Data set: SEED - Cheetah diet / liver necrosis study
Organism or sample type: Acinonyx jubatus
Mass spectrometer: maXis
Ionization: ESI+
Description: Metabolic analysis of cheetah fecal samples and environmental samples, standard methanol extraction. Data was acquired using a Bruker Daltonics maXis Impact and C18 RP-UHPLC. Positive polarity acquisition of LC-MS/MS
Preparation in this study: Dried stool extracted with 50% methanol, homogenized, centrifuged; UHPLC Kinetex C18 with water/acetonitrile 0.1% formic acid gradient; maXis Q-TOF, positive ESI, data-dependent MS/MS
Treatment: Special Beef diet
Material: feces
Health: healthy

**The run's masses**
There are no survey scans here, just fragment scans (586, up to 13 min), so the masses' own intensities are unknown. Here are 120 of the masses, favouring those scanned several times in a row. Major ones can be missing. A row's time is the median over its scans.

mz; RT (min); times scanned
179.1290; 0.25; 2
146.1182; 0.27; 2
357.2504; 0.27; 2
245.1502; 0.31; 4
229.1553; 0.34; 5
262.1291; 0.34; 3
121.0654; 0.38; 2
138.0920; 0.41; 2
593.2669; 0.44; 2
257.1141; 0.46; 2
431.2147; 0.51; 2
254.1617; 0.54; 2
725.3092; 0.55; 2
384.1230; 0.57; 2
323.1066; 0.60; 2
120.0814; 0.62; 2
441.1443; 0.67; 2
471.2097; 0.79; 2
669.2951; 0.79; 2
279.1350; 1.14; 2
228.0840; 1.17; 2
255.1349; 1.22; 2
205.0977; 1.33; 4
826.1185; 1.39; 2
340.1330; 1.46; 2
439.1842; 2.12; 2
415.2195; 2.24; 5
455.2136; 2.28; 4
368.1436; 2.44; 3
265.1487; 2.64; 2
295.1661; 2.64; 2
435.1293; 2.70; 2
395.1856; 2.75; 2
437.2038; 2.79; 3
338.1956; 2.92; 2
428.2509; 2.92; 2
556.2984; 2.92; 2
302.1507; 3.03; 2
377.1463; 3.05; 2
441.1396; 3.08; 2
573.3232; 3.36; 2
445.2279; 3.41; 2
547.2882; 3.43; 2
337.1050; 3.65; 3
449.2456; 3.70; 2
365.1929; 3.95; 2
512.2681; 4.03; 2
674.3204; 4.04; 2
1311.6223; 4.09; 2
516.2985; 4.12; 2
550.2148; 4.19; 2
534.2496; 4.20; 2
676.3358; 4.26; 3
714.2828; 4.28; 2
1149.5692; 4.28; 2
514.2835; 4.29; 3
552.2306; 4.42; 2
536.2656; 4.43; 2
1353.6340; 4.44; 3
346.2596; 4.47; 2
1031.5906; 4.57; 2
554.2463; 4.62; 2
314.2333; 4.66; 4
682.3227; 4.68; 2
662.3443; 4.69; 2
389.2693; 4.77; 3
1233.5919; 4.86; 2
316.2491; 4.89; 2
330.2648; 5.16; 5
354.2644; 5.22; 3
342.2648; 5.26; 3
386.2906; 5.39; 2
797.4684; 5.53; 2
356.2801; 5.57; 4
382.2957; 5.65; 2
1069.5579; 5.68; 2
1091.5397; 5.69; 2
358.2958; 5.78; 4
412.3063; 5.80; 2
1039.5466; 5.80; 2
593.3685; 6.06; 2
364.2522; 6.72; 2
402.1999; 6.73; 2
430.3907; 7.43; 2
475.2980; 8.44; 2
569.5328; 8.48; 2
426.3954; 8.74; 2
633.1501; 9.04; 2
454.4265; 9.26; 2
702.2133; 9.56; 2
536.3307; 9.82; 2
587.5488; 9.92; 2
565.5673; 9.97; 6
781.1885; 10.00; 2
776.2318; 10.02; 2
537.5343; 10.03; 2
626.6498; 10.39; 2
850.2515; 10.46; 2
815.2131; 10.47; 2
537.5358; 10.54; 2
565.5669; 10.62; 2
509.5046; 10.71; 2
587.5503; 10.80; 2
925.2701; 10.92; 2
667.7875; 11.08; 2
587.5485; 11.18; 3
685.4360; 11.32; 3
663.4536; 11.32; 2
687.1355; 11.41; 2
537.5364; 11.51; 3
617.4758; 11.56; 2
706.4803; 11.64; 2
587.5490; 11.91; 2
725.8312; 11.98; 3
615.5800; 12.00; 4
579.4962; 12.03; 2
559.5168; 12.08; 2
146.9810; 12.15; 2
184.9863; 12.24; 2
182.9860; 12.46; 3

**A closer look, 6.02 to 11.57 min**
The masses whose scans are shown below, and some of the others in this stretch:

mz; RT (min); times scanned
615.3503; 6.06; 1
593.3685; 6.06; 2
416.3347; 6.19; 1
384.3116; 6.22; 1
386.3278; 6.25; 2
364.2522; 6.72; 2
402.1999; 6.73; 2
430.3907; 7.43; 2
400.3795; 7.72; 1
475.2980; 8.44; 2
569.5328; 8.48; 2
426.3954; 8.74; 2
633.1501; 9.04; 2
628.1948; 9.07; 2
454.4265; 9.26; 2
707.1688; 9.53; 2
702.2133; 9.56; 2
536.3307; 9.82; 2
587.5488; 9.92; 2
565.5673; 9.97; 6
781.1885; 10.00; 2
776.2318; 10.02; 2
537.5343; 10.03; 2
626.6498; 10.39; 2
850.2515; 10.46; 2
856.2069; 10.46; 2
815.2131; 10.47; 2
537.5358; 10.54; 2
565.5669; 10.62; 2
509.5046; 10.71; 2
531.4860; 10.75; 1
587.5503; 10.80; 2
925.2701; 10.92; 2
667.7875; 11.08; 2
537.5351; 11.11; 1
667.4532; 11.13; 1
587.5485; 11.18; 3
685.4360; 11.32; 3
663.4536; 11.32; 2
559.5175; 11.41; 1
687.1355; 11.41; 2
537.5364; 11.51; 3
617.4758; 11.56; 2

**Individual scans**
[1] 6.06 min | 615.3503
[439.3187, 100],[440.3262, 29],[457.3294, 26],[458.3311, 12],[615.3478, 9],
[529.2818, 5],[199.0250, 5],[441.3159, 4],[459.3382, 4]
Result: Ion C33H52NaO9+, likely [M+Na]+ of C33H52O9; structure open. Confidence 0.84. Likely class: Steroids and steroid derivatives.
Fragment ions:
199.0250 C8H7O6+
439.3187 C27H44NaO3+
440.3262 C27H45NaO3+•
457.3294 C27H46NaO4+
615.3478 C33H52NaO9+ (precursor)
Chance of each structure for C33H52O9 [M+Na]+:
C=C1CCC(O)CC1=CC=C1CCCC2(C)C1CCC2C(C)CCC(OC1OC(C(=O)O)C(O)C(O)C1O)C(C)(C)O 18%
other 82%

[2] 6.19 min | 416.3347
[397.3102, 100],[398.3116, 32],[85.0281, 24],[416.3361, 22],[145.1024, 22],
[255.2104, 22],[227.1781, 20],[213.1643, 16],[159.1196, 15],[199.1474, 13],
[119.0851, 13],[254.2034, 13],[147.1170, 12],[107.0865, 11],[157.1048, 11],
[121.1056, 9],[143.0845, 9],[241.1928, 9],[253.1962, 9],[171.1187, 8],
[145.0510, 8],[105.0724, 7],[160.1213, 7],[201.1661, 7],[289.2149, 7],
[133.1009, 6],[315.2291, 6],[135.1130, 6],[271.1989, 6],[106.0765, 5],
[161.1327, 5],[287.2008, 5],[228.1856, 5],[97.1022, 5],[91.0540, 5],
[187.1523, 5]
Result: Ion formula probably C23H46NO5+. Some main peaks are unassigned, so the spectrum may be mixed.

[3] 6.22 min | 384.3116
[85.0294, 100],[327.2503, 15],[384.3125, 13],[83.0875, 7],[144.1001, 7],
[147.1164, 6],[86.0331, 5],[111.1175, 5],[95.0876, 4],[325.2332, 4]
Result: Formula candidates: C22H42NO4+, score 0.64. The first would be C22H41NO4 as [M+H]+. If C22H42NO4+: fragment formulas: 147.1164 C11H15+, 111.1175 C8H15+, 85.0294 C4H5O2+. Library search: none.

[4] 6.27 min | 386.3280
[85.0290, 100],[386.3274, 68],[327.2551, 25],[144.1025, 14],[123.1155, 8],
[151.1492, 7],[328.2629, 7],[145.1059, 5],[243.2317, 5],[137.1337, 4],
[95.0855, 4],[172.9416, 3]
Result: [M+H]+ of CAR 15:0, C22H43NO4 (rule-based lipid annotation).
Fragment ions:
85.0290 C4H5O2+
144.1025 C7H14NO2+
151.1492 C11H19+
243.2317 C15H31O2+
327.2551 C19H35O4+ (loss of C3H9N)
386.3274 C22H44NO4+ (precursor)

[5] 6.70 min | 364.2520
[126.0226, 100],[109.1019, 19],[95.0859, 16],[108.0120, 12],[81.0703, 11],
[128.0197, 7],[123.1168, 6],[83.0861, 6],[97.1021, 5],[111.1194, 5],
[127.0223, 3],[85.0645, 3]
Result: Level 2: Tau-C16:0 | C18H37NO4S | [M+H]+ | CCCCCCCCCCCCCCCC(=O)NCCS(=O)(=O)O Chain, branch and double-bond positions are not determined.
Fragment ions:
81.0703 C6H9+
83.0861 C6H11+
95.0859 C7H11+
97.1021 C7H13+
108.0120 C2H6NO2S+
109.1019 C8H13+
123.1168 C9H15+
126.0226 C2H8NO3S+
127.0223 C6H7OS+

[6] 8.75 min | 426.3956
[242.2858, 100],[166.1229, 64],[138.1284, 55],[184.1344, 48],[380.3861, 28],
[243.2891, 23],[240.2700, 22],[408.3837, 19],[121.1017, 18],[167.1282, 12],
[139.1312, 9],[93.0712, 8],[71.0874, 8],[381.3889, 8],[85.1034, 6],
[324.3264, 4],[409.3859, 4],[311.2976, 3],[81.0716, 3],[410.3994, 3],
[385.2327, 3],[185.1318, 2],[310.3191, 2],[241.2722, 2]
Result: Ion C26H52NO3+, likely [M+H]+ of C26H51NO3; structure open. Confidence 0.99.
Fragment ions:
93.0712 C7H9+
121.1017 C9H13+
138.1284 C9H16N+
166.1229 C10H16NO+
184.1344 C10H18NO2+
240.2700 C16H34N+
242.2858 C16H36N+
324.3264 C21H42NO+
408.3837 C26H50NO2+ (loss of H2O)
Chance of each structure for C26H51NO3 [M+H]+:
CCCCCCCCCCCCCCCCNC(=O)CCCCCCCCC(=O)O (in silico) 18%
other 82%

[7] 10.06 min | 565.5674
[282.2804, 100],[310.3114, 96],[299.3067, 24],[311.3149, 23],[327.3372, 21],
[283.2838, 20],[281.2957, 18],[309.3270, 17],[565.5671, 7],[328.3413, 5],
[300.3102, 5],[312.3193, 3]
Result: Likely N-[2-(hexadecanoylamino)ethyl]octadecanamide, CCCCCCCCCCCCCCCCCC(=O)NCCNC(=O)CCCCCCCCCCCCCCC or a close isomer (C36H72N2O2, [M+H]+). Confidence 0.73. Likely class: Fatty Acyls.
Fragment ions:
281.2957 C18H37N2+
282.2804 C18H36NO+
299.3067 C18H39N2O+
309.3270 C20H41N2+
310.3114 C20H40NO+
327.3372 C20H43N2O+
565.5671 C36H73N2O2+ (precursor)

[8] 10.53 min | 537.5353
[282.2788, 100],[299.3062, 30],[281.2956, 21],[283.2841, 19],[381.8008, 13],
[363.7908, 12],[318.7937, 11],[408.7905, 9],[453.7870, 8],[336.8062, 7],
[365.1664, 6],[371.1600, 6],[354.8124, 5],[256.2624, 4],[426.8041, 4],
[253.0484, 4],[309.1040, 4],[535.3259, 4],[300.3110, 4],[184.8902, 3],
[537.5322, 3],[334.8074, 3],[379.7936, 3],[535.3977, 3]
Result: [M+H]+ of C34H68N2O2; a weak lead is N-[2-(hexadecanoylamino)ethyl]hexadecanamide, CCCCCCCCCCCCCCCC(=O)NCCNC(=O)CCCCCCCCCCCCCCC or something close to it. Confidence 0.64.
Fragment ions:
281.2956 C18H37N2+
282.2788 C18H36NO+
299.3062 C18H39N2O+
537.5322 C34H69N2O2+ (precursor)

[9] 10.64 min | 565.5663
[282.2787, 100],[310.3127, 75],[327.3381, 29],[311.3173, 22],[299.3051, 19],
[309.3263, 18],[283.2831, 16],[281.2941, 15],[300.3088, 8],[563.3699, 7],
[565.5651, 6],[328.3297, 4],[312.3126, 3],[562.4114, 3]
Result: Likely N-[2-(hexadecanoylamino)ethyl]octadecanamide, CCCCCCCCCCCCCCCCCC(=O)NCCNC(=O)CCCCCCCCCCCCCCC or a close isomer (C36H72N2O2, [M+H]+). Confidence 0.73.
Fragment ions:
282.2787 C18H36NO+
309.3263 C20H41N2+
310.3127 C20H40NO+
327.3381 C20H43N2O+
565.5651 C36H73N2O2+ (precursor)

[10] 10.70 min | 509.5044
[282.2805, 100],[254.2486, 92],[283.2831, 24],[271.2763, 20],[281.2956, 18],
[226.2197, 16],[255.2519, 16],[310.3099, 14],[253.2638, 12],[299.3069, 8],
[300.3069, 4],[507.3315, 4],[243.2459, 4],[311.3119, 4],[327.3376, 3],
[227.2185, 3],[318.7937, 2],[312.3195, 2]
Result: [M+H]+ of C32H64N2O2; a weak lead is N-[2-(tetradecanoylamino)ethyl]hexadecanamide, CCCCCCCCCCCCCCCC(=O)NCCNC(=O)CCCCCCCCCCCCC or something close to it. Confidence 0.50. Likely class: Fatty Acyls.
Fragment ions:
253.2638 C16H33N2+
254.2486 C16H32NO+
271.2763 C16H35N2O+
281.2956 C18H37N2+
282.2805 C18H36NO+
299.3069 C18H39N2O+
310.3099 C20H40NO+

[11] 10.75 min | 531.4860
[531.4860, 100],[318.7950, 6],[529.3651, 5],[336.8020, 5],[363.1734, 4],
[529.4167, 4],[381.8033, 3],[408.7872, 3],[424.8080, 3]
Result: Appears at about the same time as scan 10, and the two masses fit one molecule, C32H64N2O2, as [M+H]+ there and [M+Na]+ here. So this ion is probably C32H64N2NaO2+.

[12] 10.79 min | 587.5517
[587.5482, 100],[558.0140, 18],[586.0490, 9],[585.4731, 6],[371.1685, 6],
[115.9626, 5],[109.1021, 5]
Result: The ion is C36H72N2NaO2+. This ion alone may not settle the call.

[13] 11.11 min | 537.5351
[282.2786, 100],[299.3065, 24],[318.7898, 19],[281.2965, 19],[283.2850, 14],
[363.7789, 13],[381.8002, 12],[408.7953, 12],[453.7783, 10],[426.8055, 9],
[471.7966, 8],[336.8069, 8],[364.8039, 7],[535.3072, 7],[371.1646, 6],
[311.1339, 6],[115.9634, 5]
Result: [M+H]+ of C34H68N2O2; a weak lead is N-[2-(hexadecanoylamino)ethyl]hexadecanamide, CCCCCCCCCCCCCCCC(=O)NCCNC(=O)CCCCCCCCCCCCCCC or something close to it. Confidence 0.59.
Fragment ions:
281.2965 C18H37N2+
282.2786 C18H36NO+
299.3065 C18H39N2O+

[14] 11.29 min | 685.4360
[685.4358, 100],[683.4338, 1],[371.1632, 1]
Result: The ion is C42H63NaO4P+. This ion alone may not settle the call.

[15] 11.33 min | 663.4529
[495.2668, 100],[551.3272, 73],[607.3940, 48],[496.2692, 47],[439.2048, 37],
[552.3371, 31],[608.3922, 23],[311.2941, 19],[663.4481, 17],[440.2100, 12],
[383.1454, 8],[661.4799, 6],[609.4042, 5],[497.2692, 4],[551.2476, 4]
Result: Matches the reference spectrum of Tris(2,4-di-tert-butylphenyl)phosphate. Formula C42H63O4P, ion [M+H]+, structure CC(C)(C)c1ccc(OP(=O)(Oc2ccc(C(C)(C)C)cc2C(C)(C)C)Oc2ccc(C(C)(C)C)cc2C(C)(C)C)c(C(C)(C)C)c1.
Fragment ions:
439.2048 C26H32O4P+
495.2668 C30H40O4P+
552.3371 C34H49O4P+•
607.3940 C38H56O4P+ (loss of C4H8)

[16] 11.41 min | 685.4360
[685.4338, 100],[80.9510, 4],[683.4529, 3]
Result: Appears at about the same time as scan 15, and together they fit one molecule, C42H63O4P, as [M+H]+ there and [M+Na]+ here. So this ion is probably C42H63NaO4P+.

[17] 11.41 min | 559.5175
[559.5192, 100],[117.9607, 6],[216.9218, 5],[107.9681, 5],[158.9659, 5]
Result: Reads as inorganic or metal-containing ion. Confidence 0.65.

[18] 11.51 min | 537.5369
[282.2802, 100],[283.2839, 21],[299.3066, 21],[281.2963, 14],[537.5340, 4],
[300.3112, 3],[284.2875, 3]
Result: [M+H]+ of C34H68N2O2; a weak lead is N-[2-(hexadecanoylamino)ethyl]hexadecanamide, CCCCCCCCCCCCCCCC(=O)NCCNC(=O)CCCCCCCCCCCCCCC or something close to it. Confidence 0.68.
Fragment ions:
281.2963 C18H37N2+
282.2802 C18H36NO+
299.3066 C18H39N2O+
537.5340 C34H69N2O2+ (precursor)

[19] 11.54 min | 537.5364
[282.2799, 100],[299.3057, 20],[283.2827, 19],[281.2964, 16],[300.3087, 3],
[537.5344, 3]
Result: [M+H]+ of C34H68N2O2; a weak lead is N-[2-(hexadecanoylamino)ethyl]hexadecanamide, CCCCCCCCCCCCCCCC(=O)NCCNC(=O)CCCCCCCCCCCCCCC or something close to it. Confidence 0.68. Likely class: Fatty Acyls.
Fragment ions:
281.2964 C18H37N2+
282.2799 C18H36NO+
299.3057 C18H39N2O+
537.5344 C34H69N2O2+ (precursor)

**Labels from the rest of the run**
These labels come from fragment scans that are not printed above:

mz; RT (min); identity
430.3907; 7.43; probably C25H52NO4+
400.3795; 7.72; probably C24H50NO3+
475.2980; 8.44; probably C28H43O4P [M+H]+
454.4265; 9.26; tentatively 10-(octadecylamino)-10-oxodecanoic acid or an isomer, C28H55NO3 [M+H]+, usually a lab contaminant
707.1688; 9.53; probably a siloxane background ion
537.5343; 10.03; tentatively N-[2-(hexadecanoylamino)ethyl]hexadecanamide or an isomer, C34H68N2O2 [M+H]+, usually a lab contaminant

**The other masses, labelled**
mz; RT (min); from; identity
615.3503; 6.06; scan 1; probably C33H52O9 [M+Na]+
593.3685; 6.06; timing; probably [M+H]+ of the molecule that gives 615.3503 (C33H52O9)
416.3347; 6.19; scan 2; tentatively C23H46NO5+ (the spectrum may be mixed)
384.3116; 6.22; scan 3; unlabelled
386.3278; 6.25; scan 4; CAR 15:0, C22H43NO4 [M+H]+
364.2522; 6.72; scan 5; putatively Tau-C16:0 or an isomer, C18H37NO4S [M+H]+
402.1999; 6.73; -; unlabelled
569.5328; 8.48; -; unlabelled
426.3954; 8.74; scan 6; probably C26H51NO3 [M+H]+
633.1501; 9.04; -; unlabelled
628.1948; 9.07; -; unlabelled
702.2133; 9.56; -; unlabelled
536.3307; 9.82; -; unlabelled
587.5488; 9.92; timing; probably [M+Na]+ of the molecule that gives 565.5673 (likely N-[2-(hexadecanoylamino)ethyl]octadecanamide or an isomer), usually a lab contaminant
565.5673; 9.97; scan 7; likely N-[2-(hexadecanoylamino)ethyl]octadecanamide or an isomer, C36H72N2O2 [M+H]+, usually a lab contaminant
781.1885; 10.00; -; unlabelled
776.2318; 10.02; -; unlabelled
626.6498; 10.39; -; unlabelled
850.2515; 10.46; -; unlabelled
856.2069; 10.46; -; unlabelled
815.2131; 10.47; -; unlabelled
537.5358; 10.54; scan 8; tentatively N-[2-(hexadecanoylamino)ethyl]hexadecanamide or an isomer, C34H68N2O2 [M+H]+, usually a lab contaminant
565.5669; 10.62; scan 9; likely N-[2-(hexadecanoylamino)ethyl]octadecanamide or an isomer, C36H72N2O2 [M+H]+, usually a lab contaminant
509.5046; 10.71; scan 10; tentatively N-[2-(tetradecanoylamino)ethyl]hexadecanamide or an isomer, C32H64N2O2 [M+H]+, usually a lab contaminant
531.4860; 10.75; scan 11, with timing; probably [M+Na]+ of the molecule that gives 509.5046 (C32H64N2O2), usually a lab contaminant
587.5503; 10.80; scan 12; probably C36H72N2NaO2+
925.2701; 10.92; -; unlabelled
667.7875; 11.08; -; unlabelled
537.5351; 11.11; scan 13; tentatively N-[2-(hexadecanoylamino)ethyl]hexadecanamide or an isomer, C34H68N2O2 [M+H]+, usually a lab contaminant
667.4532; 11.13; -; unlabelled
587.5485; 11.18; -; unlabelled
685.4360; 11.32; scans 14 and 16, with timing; probably [M+Na]+ of the molecule that gives 663.4536 (putatively Tris(2,4-di-tert-butylphenyl)phosphate), usually a lab contaminant
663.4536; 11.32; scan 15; putatively Tris(2,4-di-tert-butylphenyl)phosphate, C42H63O4P [M+H]+, usually a lab contaminant
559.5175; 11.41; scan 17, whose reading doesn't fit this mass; unlabelled
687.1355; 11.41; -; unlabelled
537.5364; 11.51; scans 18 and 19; tentatively N-[2-(hexadecanoylamino)ethyl]hexadecanamide or an isomer, C34H68N2O2 [M+H]+, usually a lab contaminant
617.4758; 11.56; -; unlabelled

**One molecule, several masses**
- At 6.06 min, 2 masses probably come from one molecule, C33H52O9: 615.3503 [M+Na]+ and 593.3685 [M+H]+.
- At 9.97 min, 2 masses probably come from one molecule, likely N-[2-(hexadecanoylamino)ethyl]octadecanamide or an isomer (C36H72N2O2), usually a lab contaminant: 565.5673 [M+H]+ and 587.5488 [M+Na]+.
- At 10.71 min, 2 masses probably come from one molecule, tentatively N-[2-(tetradecanoylamino)ethyl]hexadecanamide or an isomer (C32H64N2O2), usually a lab contaminant: 509.5046 [M+H]+ and 531.4860 [M+Na]+.
- At 11.32 min, 2 masses probably come from one molecule, putatively Tris(2,4-di-tert-butylphenyl)phosphate (C42H63O4P), usually a lab contaminant: 663.4536 [M+H]+ and 685.4360 [M+Na]+.